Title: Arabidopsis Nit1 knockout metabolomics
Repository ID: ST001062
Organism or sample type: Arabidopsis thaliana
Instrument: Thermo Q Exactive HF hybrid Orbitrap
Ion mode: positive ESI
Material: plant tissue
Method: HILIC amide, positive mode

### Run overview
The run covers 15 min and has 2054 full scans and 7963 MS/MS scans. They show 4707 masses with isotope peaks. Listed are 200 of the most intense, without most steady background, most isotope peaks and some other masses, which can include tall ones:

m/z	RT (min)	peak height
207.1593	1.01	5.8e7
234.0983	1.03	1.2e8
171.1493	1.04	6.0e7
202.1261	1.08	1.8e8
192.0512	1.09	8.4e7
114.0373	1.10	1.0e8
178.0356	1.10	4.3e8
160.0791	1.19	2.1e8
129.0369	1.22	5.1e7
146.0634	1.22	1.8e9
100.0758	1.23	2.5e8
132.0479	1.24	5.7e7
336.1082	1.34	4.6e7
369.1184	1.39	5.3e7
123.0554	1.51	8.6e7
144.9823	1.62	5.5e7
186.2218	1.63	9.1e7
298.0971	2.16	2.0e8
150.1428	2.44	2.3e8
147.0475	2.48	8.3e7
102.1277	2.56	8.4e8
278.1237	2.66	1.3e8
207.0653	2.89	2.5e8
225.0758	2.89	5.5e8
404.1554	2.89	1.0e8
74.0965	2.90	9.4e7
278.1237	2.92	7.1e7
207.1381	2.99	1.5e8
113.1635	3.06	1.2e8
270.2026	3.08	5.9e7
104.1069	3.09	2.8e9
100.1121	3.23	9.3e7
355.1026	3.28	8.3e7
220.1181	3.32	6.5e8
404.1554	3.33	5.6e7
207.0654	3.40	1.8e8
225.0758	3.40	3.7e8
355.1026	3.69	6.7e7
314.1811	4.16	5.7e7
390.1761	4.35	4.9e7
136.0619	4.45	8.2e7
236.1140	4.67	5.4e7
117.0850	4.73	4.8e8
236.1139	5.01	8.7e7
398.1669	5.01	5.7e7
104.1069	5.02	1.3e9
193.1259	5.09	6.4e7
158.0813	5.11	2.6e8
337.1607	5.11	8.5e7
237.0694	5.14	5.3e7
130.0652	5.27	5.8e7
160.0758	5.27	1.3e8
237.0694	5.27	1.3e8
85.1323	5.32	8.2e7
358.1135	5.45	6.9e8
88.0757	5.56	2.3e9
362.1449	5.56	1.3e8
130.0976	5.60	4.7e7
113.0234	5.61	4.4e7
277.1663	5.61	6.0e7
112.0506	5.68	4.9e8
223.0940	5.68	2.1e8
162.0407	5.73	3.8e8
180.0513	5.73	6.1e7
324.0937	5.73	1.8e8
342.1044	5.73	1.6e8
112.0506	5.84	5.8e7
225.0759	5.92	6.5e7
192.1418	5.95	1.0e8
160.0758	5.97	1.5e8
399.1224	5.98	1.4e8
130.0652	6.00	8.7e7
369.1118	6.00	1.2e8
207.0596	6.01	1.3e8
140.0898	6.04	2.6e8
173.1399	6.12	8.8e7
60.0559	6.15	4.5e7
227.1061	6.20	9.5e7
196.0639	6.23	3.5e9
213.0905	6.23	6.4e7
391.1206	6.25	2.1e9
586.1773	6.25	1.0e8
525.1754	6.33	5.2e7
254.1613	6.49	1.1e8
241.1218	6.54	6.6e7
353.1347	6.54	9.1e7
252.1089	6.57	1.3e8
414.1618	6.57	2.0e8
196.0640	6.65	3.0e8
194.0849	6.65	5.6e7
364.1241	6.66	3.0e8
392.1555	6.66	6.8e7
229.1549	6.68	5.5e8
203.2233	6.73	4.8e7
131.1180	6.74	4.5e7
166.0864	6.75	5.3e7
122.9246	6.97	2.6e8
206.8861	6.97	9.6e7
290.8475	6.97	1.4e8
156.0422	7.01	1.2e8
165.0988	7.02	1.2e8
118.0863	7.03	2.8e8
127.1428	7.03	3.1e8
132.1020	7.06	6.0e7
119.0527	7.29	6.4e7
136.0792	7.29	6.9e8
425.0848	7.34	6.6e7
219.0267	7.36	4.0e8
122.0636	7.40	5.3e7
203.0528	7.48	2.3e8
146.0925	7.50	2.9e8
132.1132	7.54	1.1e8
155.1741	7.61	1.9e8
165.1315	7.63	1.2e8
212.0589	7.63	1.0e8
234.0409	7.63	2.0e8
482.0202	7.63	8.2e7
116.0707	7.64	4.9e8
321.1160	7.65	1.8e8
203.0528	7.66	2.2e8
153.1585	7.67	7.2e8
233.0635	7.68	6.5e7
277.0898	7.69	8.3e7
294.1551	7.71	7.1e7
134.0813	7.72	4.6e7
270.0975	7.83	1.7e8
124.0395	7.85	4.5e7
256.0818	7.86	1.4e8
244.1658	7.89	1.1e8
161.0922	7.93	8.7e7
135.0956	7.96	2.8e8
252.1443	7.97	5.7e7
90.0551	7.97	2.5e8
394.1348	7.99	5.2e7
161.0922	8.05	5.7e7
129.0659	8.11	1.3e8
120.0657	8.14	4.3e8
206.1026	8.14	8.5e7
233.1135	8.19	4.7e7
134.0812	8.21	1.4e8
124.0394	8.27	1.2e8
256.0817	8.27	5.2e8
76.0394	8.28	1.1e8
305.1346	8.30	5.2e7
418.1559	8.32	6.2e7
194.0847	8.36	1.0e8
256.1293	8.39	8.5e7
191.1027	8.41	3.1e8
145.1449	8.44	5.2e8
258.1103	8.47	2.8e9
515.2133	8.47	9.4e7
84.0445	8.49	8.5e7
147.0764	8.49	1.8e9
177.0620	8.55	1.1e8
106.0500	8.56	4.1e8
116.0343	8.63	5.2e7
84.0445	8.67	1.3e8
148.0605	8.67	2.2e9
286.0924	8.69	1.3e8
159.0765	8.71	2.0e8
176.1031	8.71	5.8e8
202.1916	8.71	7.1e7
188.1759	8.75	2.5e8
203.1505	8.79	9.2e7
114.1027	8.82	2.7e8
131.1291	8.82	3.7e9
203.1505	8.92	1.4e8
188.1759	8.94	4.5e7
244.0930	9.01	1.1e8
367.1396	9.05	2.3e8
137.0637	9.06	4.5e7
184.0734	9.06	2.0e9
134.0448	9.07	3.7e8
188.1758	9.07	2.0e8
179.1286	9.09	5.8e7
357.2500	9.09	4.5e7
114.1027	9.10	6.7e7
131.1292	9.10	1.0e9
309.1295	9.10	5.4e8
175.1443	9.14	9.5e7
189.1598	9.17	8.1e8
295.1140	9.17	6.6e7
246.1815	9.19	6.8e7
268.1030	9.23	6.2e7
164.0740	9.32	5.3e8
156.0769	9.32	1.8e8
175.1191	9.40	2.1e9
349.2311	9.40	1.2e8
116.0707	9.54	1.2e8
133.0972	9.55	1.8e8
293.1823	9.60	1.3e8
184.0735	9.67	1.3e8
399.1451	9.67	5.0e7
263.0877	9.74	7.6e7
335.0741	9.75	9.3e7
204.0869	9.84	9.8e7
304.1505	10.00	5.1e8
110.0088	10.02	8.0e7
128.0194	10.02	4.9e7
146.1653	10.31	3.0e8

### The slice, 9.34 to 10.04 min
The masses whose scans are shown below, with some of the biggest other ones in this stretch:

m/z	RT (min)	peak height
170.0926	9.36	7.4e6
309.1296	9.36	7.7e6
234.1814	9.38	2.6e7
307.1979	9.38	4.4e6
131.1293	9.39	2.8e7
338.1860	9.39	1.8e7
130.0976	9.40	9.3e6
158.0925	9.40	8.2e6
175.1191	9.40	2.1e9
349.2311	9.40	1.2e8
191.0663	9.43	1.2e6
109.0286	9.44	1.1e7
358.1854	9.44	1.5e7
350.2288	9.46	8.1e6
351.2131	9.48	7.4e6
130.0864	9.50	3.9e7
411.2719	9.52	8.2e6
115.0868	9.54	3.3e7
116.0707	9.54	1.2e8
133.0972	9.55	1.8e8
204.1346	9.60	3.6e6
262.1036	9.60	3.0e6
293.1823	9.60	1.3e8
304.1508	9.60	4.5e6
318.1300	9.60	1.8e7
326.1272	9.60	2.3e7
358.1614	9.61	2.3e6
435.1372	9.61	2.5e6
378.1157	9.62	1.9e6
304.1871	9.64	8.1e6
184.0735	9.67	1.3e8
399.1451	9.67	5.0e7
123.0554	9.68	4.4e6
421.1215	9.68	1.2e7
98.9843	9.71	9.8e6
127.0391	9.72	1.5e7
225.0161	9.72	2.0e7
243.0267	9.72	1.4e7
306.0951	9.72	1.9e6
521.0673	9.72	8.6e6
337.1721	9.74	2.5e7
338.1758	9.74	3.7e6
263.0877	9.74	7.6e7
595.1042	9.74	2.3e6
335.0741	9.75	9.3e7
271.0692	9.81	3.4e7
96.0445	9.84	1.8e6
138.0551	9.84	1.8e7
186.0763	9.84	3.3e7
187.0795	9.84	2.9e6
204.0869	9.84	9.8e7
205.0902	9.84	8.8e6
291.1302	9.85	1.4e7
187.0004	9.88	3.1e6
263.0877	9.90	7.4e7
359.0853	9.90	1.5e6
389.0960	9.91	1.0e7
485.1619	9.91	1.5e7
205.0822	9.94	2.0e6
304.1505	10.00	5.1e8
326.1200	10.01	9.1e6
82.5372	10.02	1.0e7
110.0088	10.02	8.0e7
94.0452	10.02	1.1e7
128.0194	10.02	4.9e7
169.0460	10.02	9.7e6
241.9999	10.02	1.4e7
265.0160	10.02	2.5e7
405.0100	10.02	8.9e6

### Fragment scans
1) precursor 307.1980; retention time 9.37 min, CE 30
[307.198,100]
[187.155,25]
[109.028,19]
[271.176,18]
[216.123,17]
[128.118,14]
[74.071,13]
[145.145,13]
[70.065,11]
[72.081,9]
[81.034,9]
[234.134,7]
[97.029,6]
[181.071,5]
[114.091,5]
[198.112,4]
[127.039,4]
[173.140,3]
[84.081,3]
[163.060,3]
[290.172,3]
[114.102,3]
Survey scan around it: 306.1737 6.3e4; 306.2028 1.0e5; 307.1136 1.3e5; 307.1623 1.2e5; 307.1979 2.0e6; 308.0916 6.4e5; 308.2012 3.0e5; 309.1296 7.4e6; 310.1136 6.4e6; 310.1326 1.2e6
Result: C12H27N4O5+; most likely C12H26N4O5 as [M+H]+. No structure assigned.
Fragment ions:
- 70.065 = C4H8N+
- 72.081 = C4H10N+
- 81.034 = C5H5O+
- 84.081 = C5H10N+
- 97.029 = C5H5O2+
- 109.028 = C6H5O2+
- 114.091 = C6H12NO+
- 114.102 = C5H12N3+
- 127.039 = C6H7O3+
- 128.118 = C6H14N3+
- 145.145 = C6H17N4+
- 163.060 = C6H11O5+
- 173.140 = C7H17N4O+
- 187.155 = C8H19N4O+
- 198.112 = C10H16NO3+
- 216.123 = C10H18NO4+ loss of C2H9N3O
- 234.134 = C10H20NO5+ loss of C2H7N3
- 271.176 = C12H23N4O3+ loss of 2 H2O
- 290.172 = C12H24N3O5+ loss of NH3
- 307.198 = C12H27N4O5+ (precursor)

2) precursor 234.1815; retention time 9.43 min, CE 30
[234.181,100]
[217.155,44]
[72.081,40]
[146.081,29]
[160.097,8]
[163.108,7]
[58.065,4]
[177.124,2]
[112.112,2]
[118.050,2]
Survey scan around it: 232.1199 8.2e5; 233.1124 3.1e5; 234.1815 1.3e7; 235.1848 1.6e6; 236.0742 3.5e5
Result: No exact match. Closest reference: 3-hydroxypropionyl spermidine, NCCCNCCCCNC(=O)CCO ([M+H]+ 218.1863), shifted by +15.9949 (+O). Formula C10H23N3O3, [M+H]+. Suggests an extra oxygen (hydroxylated or oxidized form).
Fragment ions:
- 58.065 = C3H8N+
- 72.081 = C4H10N+
- 112.112 = C7H14N+
- 118.050 = C4H8NO3+
- 146.081 = C6H12NO3+ loss of C4H12N2
- 160.097 = C7H14NO3+ loss of C3H10N2
- 163.108 = C6H15N2O3+ loss of C4H9N
- 177.124 = C7H17N2O3+ loss of C3H7N
- 217.155 = C10H21N2O3+ loss of NH3
- 234.181 = C10H24N3O3+ (precursor)

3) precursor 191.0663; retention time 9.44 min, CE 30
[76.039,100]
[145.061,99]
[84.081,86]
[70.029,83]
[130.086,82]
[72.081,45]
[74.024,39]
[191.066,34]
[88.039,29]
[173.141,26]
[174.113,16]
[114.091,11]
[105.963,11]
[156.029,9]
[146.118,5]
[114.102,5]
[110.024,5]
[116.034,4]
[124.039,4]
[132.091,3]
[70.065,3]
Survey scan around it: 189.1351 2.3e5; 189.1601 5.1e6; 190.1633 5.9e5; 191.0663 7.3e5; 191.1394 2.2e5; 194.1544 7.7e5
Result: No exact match. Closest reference: Aspartyl-Aspartate, NC(CC(=O)O)C(=O)NC(CC(=O)O)C(=O)O ([M+H]+ 249.0717), shifted by -58.0055 (-C2H2O2). Ion C6H11N2O5+, neutral C6H10N2O5. The scaffold is a hypothesis.
Fragment ions:
- 70.029 = C3H4NO+
- 70.065 = C4H8N+
- 72.081 = C4H10N+
- 74.024 = C2H4NO2+
- 76.039 = C2H6NO2+
- 84.081 = C5H10N+
- 88.039 = C3H6NO2+
- 116.034 = C4H6NO3+ loss of C2H5NO2
- 145.061 = C5H9N2O3+ loss of CH2O2
- 191.066 = C6H11N2O5+ (precursor)

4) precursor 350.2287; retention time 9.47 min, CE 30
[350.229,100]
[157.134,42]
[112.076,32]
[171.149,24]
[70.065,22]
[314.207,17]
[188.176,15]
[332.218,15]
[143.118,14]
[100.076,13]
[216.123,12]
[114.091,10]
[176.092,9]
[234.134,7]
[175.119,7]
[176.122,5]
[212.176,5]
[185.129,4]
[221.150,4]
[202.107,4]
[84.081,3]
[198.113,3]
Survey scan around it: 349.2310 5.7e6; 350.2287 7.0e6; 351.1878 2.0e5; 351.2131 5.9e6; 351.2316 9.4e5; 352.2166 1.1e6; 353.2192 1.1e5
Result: C15H32N3O6+; most likely C15H31N3O6 as [M+H]+. No structure assigned.
Fragment ions:
- 70.065 = C4H8N+
- 84.081 = C5H10N+
- 100.076 = C5H10NO+
- 112.076 = C6H10NO+
- 114.091 = C6H12NO+
- 143.118 = C7H15N2O+
- 157.134 = C8H17N2O+
- 171.149 = C9H19N2O+
- 176.092 = C7H14NO4+
- 185.129 = C9H17N2O2+
- 188.176 = C9H22N3O+
- 202.107 = C9H16NO4+
- 212.176 = C11H22N3O+
- 216.123 = C10H18NO4+
- 221.150 = C9H21N2O4+
- 234.134 = C10H20NO5+
- 314.207 = C15H28N3O4+ loss of 2 H2O
- 332.218 = C15H30N3O5+ loss of H2O
- 350.229 = C15H32N3O6+ (precursor)

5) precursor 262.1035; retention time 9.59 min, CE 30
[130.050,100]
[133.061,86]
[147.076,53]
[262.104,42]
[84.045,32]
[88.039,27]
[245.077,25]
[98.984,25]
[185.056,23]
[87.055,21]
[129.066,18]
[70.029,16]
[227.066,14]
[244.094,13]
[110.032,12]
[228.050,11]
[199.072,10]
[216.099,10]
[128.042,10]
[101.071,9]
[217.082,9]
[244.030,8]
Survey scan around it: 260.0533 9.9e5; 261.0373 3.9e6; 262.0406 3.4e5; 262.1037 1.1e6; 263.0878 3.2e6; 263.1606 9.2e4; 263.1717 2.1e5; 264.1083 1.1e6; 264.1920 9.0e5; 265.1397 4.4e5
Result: [M+H]+ of C9H15N3O6; a weak lead is NC(=O)CCC(NC(=O)CC(N)C(=O)O)C(=O)O or something close to it.
Chance of each structure for C9H15N3O6 [M+H]+:
- NC(=O)CCC(NC(=O)CC(N)C(=O)O)C(=O)O, p=0.27
- aspartylglutamine, NC(=O)CCC(NC(=O)C(N)CC(=O)O)C(=O)O, p=0.12
- gamma-Glutamylasparagine, NC(=O)CC(NC(=O)CCC(N)C(=O)O)C(=O)O, p=0.06
- not listed, p=0.55
Fragment ions:
- 70.029 = C3H4NO+
- 84.045 = C4H6NO+
- 87.055 = C3H7N2O+
- 88.039 = C3H6NO2+
- 101.071 = C4H9N2O+
- 129.066 = C5H9N2O2+
- 130.050 = C5H8NO3+
- 133.061 = C4H9N2O3+
- 147.076 = C5H11N2O3+
- 185.056 = C7H9N2O4+ loss of C2H7NO2
- 199.072 = C8H11N2O4+ loss of CH5NO2
- 216.099 = C8H14N3O4+ loss of CH2O2
- 217.082 = C8H13N2O5+ loss of CH3NO
- 227.066 = C9H11N2O5+ loss of H2O + NH3
- 244.094 = C9H14N3O5+ loss of H2O
- 245.077 = C9H13N2O6+ loss of NH3
- 262.104 = C9H16N3O6+ (precursor)

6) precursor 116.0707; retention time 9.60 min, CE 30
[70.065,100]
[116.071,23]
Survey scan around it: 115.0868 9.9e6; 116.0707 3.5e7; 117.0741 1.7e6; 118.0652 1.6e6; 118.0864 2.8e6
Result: Ion formula C5H10NO2+; adduct and structure open. Class: Carboxylic acids and derivatives. May be an in-source fragment.
Fragment ions:
- 70.065 = C4H8N+ loss of CH2O2
- 116.071 = C5H10NO2+ (precursor)

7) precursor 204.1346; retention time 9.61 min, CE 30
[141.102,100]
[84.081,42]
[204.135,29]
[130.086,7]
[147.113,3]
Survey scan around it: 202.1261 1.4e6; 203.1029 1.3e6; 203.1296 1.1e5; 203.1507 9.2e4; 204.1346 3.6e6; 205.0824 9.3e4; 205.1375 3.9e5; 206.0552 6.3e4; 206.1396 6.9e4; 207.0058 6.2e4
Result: Tentatively N(6)-glycyl-lysine, NCC(=O)NCCCCC(N)C(=O)O (C8H17N3O3, [M+H]+). Class: Carboxylic acids and derivatives.
Chance of each structure for C8H17N3O3 [M+H]+:
- N(6)-glycyl-lysine, NCC(=O)NCCCCC(N)C(=O)O, p=0.51
- not listed, p=0.49
Fragment ions:
- 84.081 = C5H10N+
- 130.086 = C6H12NO2+ loss of C2H6N2O
- 141.102 = C7H13N2O+ loss of CH5NO2
- 204.135 = C8H18N3O3+ (precursor)

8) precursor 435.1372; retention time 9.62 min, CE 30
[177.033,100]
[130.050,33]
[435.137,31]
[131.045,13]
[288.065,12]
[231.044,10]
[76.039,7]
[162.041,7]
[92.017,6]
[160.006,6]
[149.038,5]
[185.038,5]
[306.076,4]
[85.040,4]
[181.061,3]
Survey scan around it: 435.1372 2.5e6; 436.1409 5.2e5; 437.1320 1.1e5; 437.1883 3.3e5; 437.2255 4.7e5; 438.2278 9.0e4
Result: By mass alone: 162.041 C6H4N5O+, 130.050 C5H8NO3+, 76.039 C2H6NO2+. Formula candidates: C16H27N4O6S2+ 0.42.

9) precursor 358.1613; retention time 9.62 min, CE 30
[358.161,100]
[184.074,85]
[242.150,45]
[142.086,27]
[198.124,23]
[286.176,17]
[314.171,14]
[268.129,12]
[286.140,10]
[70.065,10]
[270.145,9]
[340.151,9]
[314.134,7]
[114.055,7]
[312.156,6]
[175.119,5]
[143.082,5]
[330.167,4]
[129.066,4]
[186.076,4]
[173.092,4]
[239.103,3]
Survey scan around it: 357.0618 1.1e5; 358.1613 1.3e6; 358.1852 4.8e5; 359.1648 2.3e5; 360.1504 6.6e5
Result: Level 4: C15H23N3O7 | [M+H]+.
Fragment ions:
- 70.065 = C4H8N+
- 114.055 = C5H8NO2+
- 129.066 = C5H9N2O2+
- 142.086 = C7H12NO2+
- 143.082 = C6H11N2O2+
- 173.092 = C7H13N2O3+
- 198.124 = C9H16N3O2+
- 239.103 = C11H15N2O4+
- 242.150 = C11H20N3O3+
- 268.129 = C12H18N3O4+ loss of C3H6O3
- 270.145 = C12H20N3O4+ loss of C3H4O3
- 286.140 = C12H20N3O5+ loss of C3H4O2
- 286.176 = C13H24N3O4+ loss of C2O3
- 312.156 = C14H22N3O5+ loss of CH2O2
- 314.134 = C13H20N3O6+ loss of C2H4O
- 314.171 = C14H24N3O5+ loss of CO2
- 330.167 = C14H24N3O6+ loss of CO
- 340.151 = C15H22N3O6+ loss of H2O
- 358.161 = C15H24N3O7+ (precursor)

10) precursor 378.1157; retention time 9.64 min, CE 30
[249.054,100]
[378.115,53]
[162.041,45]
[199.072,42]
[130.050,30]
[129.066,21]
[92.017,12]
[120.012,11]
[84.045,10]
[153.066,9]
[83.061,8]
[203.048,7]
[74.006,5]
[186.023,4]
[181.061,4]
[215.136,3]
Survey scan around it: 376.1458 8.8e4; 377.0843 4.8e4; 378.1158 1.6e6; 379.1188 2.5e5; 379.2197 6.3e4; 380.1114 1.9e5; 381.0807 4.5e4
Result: Formula candidates: C14H24N3O5S2+ 0.71. Top candidate: [M+H]+ of C14H23N3O5S2. Under C14H24N3O5S2+: peaks explained: 249.054 C8H13N2O5S+, 203.048 C7H11N2O3S+, 199.072 C8H11N2O4+, 153.066 C7H9N2O2+, 130.050 C5H8NO3+, 129.066 C5H9N2O2+, 120.012 C3H6NO2S+, 92.017 C2H6NOS+, 84.045 C4H6NO+, 83.061 C4H7N2+, 74.006 C2H4NS+.

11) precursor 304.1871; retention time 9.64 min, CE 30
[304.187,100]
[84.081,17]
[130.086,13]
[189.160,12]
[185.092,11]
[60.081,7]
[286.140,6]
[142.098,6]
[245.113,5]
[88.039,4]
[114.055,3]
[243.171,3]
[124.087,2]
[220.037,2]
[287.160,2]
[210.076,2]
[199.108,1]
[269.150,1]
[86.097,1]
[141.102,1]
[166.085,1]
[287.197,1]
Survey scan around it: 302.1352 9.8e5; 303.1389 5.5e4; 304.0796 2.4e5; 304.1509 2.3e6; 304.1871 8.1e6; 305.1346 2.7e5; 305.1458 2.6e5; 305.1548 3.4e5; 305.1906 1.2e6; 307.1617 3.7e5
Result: Tentative composition C13H26N3O5+.
Fragment ions:
- 60.081 = C3H10N+
- 84.081 = C5H10N+
- 86.097 = C5H12N+
- 88.039 = C3H6NO2+
- 114.055 = C5H8NO2+
- 124.087 = C6H10N3+
- 130.086 = C6H12NO2+
- 141.102 = C7H13N2O+
- 142.098 = C6H12N3O+
- 185.092 = C8H13N2O3+
- 189.160 = C9H21N2O2+
- 199.108 = C9H15N2O3+
- 243.171 = C12H23N2O3+ loss of CH3NO2
- 245.113 = C10H17N2O5+ loss of C3H9N
- 269.150 = C13H21N2O4+ loss of H2O + NH3
- 287.160 = C13H23N2O5+ loss of NH3
- 304.187 = C13H26N3O5+ (precursor)

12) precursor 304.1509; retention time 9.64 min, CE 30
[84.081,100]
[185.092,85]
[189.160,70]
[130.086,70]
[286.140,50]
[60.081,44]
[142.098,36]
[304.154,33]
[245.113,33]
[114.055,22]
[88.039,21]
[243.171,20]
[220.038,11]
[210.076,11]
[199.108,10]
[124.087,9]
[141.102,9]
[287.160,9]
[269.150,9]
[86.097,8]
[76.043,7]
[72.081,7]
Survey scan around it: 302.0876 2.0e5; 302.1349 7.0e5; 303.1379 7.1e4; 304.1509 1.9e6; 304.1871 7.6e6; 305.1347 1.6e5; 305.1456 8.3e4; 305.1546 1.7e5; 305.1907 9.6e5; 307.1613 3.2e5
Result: Tentatively Nicotianamine, NC(CCNC(CCN1CCC1C(=O)O)C(=O)O)C(=O)O (C12H21N3O6, [M+H]+). The spectrum may be mixed.
Chance of each structure for C12H21N3O6 [M+H]+:
- Nicotianamine, NC(CCNC(CCN1CCC1C(=O)O)C(=O)O)C(=O)O, p=0.60
- not listed, p=0.40
Fragment ions:
- 60.081 = C3H10N+
- 72.081 = C4H10N+
- 84.081 = C5H10N+
- 86.097 = C5H12N+
- 88.039 = C3H6NO2+
- 114.055 = C5H8NO2+
- 124.087 = C6H10N3+
- 130.086 = C6H12NO2+
- 141.102 = C7H13N2O+
- 142.098 = C6H12N3O+
- 185.092 = C8H13N2O3+
- 189.160 = C9H21N2O2+
- 199.108 = C9H15N2O3+
- 210.076 = C10H12NO4+
- 245.113 = C10H17N2O5+ loss of C2H5NO
- 286.140 = C12H20N3O5+ loss of H2O
- 304.154 = C12H22N3O6+ (precursor)

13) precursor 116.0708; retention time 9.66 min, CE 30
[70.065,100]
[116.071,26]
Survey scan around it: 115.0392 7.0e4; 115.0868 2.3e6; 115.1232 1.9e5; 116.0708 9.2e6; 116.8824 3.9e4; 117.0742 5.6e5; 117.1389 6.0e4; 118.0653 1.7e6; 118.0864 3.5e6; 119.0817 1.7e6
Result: Likely Proline, O=C(O)C1CCCN1 (C5H9NO2, [M+H]+). A better scan would help confirm this.
Chance of each structure for C5H9NO2 [M+H]+:
- Proline, O=C(O)C1CCCN1, p=0.86
- not listed, p=0.14
Fragment ions:
- 70.065 = C4H8N+ pyrrolinium (proline/pyrrolidine immonium)
- 116.071 = C5H10NO2+ (precursor)

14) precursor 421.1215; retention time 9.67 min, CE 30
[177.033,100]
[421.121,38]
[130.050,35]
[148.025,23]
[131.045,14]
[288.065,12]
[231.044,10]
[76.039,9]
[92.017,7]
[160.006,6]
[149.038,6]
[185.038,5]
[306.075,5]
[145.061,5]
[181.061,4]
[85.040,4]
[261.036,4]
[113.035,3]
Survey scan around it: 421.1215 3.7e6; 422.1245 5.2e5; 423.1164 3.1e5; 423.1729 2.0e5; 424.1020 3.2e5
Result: Formula candidates: C15H25N4O6S2+ 0.61. Top candidate: [M+H]+ of C15H24N4O6S2. Under C15H25N4O6S2+: fragments: 306.075 C10H16N3O6S+, 288.065 C10H14N3O5S+, 231.044 C8H11N2O4S+, 181.061 C8H9N2O3+, 160.006 C5H6NO3S+, 145.061 C5H9N2O3+, 131.045 C4H7N2O3+, 130.050 C5H8NO3+, 92.017 C2H6NOS+, 76.039 C2H6NO2+.

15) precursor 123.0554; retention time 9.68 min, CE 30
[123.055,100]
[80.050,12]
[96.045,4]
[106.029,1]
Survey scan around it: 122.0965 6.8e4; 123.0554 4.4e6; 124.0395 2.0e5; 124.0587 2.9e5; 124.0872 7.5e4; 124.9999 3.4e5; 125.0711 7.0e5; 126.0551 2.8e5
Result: Likely Nicotinamide, NC(=O)c1cccnc1 (C6H6N2O, [M+H]+). Class: Pyridines and derivatives.
Chance of each structure for C6H6N2O [M+H]+:
- Nicotinamide, NC(=O)c1cccnc1, p=0.75
- not listed, p=0.25
Fragment ions:
- 80.050 = C5H6N+ loss of HNCO
- 96.045 = C5H6NO+ loss of HCN
- 106.029 = C6H4NO+ loss of NH3
- 123.055 = C6H7N2O+ (precursor)

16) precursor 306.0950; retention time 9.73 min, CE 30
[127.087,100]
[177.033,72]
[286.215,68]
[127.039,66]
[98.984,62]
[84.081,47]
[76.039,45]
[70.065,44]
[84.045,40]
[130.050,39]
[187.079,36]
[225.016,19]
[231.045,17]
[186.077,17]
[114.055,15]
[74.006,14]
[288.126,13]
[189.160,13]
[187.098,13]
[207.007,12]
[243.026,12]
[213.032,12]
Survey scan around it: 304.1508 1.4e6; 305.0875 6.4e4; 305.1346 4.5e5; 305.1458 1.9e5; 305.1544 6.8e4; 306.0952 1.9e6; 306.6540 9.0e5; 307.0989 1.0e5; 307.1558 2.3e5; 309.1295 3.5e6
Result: By mass alone: 130.050 C5H8NO3+, 127.087 C6H11N2O+, 127.039 C6H7O3+, 114.055 C5H8NO2+, 84.081 C5H10N+, 84.045 C4H6NO+, 76.039 C2H6NO2+, 70.065 C4H8N+. Commonly read as 84.081 (lysine or pipecolate immonium), 84.045 (glutamate or glutamine fragment), 70.065 (proline immonium), though other structures fit.

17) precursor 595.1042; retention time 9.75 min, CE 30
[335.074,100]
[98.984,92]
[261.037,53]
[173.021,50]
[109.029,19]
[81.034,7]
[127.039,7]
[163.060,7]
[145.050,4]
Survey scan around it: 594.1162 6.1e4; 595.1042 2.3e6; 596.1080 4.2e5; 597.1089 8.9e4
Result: By mass alone: 163.060 C6H11O5+, 127.039 C6H7O3+, 109.029 C6H5O2+, 81.034 C5H5O+.

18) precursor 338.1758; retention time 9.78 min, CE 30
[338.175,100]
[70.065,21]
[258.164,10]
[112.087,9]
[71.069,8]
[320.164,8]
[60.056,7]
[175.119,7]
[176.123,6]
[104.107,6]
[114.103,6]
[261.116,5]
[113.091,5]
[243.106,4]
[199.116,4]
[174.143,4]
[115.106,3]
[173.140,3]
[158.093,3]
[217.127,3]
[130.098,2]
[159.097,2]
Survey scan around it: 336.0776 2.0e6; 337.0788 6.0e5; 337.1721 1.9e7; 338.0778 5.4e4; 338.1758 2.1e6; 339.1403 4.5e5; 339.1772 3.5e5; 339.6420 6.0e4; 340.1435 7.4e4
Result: C12H25N4O7+; most likely C12H24N4O7 as [M+H]+. No structure assigned. The selected precursor is its M+1 isotope peak.

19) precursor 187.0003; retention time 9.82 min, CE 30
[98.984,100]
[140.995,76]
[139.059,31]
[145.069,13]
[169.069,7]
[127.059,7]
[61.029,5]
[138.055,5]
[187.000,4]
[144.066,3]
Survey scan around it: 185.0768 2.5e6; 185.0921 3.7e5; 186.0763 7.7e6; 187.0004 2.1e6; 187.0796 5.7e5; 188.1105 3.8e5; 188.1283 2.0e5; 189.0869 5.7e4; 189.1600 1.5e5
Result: Likely 3-phosphoglyceric acid, O=C(O)C(O)COP(=O)(O)O (C3H7O7P, [M+H]+). Class: Organooxygen compounds. A better scan would help confirm this.
Chance of each structure for C3H7O7P [M+H]+:
- 3-phosphoglyceric acid, O=C(O)C(O)COP(=O)(O)O, p=0.74
- 2-phosphoglyceric acid, O=C(O)C(CO)OP(=O)(O)O, p=0.06
- not listed, p=0.20
Fragment ions:
- 61.029 = C2H5O2+
- 98.984 = H4O4P+ loss of C3H4O3
- 140.995 = C2H6O5P+ loss of CH2O2
- 187.000 = C3H8O7P+ (precursor)

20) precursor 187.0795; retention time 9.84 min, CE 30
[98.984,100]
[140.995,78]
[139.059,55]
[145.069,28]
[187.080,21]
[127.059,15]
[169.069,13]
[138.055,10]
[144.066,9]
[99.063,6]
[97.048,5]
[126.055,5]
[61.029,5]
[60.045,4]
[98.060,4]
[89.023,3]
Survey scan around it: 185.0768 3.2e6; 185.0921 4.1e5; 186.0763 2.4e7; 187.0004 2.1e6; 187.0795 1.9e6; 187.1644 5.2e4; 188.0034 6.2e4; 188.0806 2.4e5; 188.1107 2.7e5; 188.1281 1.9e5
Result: Unknown. The spectrum may be mixed.

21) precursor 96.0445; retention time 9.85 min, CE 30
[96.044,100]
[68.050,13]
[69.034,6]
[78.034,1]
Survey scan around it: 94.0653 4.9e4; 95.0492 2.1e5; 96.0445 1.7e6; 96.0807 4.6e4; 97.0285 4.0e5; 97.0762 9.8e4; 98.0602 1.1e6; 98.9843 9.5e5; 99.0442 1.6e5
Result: C5H6NO+; most likely C5H5NO as [M+H]+. No structure assigned.
Fragment ions:
- 68.050 = C4H6N+ loss of CO
- 69.034 = C4H5O+ loss of HCN
- 78.034 = C5H4N+ loss of H2O
- 96.044 = C5H6NO+ (precursor)

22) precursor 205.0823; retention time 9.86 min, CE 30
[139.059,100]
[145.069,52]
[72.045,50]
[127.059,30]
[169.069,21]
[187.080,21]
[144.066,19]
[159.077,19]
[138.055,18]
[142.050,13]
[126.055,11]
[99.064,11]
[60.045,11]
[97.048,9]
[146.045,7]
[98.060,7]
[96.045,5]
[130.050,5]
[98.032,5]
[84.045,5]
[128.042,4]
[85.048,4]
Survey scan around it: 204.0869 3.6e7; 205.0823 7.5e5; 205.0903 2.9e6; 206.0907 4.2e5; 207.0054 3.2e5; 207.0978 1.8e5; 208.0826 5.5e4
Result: Tentative composition C7H13N2O5+. The spectrum may be mixed.

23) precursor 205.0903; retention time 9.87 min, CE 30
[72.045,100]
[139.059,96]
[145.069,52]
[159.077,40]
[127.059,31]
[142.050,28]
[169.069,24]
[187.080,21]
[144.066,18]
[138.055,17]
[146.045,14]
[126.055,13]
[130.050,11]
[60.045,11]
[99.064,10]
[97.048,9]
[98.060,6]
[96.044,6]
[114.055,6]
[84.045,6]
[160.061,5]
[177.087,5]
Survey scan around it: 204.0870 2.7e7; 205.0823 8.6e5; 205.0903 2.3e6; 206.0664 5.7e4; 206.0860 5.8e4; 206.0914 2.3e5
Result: Ion formula C8H14NO5+; adduct and structure open. The selected precursor is its M+1 isotope peak.

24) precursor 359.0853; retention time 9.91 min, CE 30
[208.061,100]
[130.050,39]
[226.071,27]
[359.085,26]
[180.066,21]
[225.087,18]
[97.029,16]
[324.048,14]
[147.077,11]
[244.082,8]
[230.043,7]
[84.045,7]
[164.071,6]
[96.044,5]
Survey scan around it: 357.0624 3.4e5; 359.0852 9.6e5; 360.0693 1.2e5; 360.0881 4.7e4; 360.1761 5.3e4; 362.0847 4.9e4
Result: C10H20N2O10P+; most likely C10H19N2O10P as [M+H]+. No structure assigned. Class: Carboxylic acids and derivatives.
Chance of each structure for C10H19N2O10P [M+H]+:
- NC(=O)CCC(NCC(=O)C(O)C(O)COP(=O)(O)O)C(=O)O (in silico), p=0.21
- NC(=O)CCC(NC1OC(COP(=O)(O)O)C(O)C1O)C(=O)O, p=0.05
- not listed, p=0.74
Fragment ions:
- 84.045 = C4H6NO+
- 96.044 = C5H6NO+
- 97.029 = C5H5O2+
- 130.050 = C5H8NO3+
- 147.077 = C5H11N2O3+
- 164.071 = C9H10NO2+
- 180.066 = C9H10NO3+
- 230.043 = C5H13NO7P+
- 324.048 = C10H15NO9P+ loss of H2O + NH3
- 359.085 = C10H20N2O10P+ (precursor)

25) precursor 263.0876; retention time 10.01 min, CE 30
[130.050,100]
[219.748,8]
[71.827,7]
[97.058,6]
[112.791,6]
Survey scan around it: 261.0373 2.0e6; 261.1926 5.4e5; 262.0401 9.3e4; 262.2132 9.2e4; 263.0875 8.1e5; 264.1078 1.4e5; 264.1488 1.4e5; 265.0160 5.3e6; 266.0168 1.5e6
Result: Tentative composition C9H15N2O7+. Class: Carboxylic acids and derivatives.
Chance of each structure for C9H14N2O7 [M+H]+:
- Glutamylaspartate, NC(CCC(=O)NC(CC(=O)O)C(=O)O)C(=O)O, p=0.08
- beta-Asp-Glu, NC(CC(=O)NC(CCC(=O)O)C(=O)O)C(=O)O, p=0.03
- not listed, p=0.89
Fragment ions:
- 130.050 = C5H8NO3+

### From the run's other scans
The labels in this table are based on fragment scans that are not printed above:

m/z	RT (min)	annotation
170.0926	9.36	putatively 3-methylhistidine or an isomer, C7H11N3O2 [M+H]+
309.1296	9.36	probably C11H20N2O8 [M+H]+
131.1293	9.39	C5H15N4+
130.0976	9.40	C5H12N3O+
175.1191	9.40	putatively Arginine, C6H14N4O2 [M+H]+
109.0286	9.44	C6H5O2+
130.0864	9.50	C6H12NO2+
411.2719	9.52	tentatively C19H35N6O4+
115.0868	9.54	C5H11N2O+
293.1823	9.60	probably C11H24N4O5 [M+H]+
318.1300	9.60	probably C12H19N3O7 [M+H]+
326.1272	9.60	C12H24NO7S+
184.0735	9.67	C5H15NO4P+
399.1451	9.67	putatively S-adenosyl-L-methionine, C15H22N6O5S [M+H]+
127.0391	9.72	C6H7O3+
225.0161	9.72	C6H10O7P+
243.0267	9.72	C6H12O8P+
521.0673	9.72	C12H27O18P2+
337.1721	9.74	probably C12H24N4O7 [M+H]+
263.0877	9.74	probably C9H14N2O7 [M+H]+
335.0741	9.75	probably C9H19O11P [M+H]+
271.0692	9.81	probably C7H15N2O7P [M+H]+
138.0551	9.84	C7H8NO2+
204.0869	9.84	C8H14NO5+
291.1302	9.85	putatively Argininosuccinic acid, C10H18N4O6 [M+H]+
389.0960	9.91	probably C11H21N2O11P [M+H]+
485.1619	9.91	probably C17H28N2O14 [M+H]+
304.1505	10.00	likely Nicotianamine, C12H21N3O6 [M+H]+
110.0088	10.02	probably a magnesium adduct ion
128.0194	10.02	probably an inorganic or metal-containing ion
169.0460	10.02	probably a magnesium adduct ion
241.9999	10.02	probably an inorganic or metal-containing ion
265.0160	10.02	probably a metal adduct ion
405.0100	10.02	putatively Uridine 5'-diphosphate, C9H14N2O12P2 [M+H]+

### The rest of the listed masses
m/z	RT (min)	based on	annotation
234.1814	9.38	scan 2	probably C10H23N3O3 [M+H]+
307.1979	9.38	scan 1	probably C12H26N4O5 [M+H]+
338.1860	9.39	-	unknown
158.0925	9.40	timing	probably [M+H-NH3]+ of the molecule that gives 175.1191 (putatively Arginine)
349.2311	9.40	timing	probably [2M+H]+ of the molecule that gives 175.1191 (putatively Arginine)
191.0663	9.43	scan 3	probably C6H10N2O5 [M+H]+
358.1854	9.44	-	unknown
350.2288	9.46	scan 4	probably C15H31N3O6 [M+H]+
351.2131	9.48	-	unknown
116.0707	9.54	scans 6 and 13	likely Proline, C5H9NO2 [M+H]+
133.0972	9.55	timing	probably [M+NH4]+ of the molecule that gives 116.0707 (likely Proline)
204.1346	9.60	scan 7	tentatively N(6)-glycyl-lysine, C8H17N3O3 [M+H]+
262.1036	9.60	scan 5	tentatively NC(=O)CCC(NC(=O)CC(N)C(=O)O)C(=O)O or an isomer, C9H15N3O6 [M+H]+
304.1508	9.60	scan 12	tentatively Nicotianamine, C12H21N3O6 [M+H]+ (the spectrum may be mixed)
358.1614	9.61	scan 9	probably C15H23N3O7 [M+H]+
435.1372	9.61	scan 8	unknown
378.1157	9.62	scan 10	unknown
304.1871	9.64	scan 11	tentatively C13H26N3O5+
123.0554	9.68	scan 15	likely Nicotinamide, C6H6N2O [M+H]+
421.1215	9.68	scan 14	unknown
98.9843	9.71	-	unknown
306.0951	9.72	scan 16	unknown
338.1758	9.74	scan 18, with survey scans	probably an isotope peak of 337.1721
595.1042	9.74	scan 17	unknown
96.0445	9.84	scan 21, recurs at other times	probably C5H5NO [M+H]+ (perhaps background, or a peak's tail)
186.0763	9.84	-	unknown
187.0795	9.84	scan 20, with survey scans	probably an isotope peak of 186.0763
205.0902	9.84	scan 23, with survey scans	probably an isotope peak of 204.0869
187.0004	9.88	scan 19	likely 3-phosphoglyceric acid, C3H7O7P [M+H]+
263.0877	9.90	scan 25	tentatively C9H15N2O7+
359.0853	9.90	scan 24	probably C10H19N2O10P [M+H]+
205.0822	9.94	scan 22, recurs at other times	tentatively C7H13N2O5+ (the spectrum may be mixed) (perhaps background, or a peak's tail)
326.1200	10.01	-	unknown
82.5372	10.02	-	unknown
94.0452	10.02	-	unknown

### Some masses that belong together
- At 9.40 min, 3 masses probably come from one molecule, putatively Arginine (C6H14N4O2): 175.1191 [M+H]+, 349.2311 [2M+H]+ and 158.0925 [M+H-NH3]+.
- At 9.54 min, 2 masses probably come from one molecule, likely Proline (C5H9NO2): 116.0707 [M+H]+ and 133.0972 [M+NH4]+.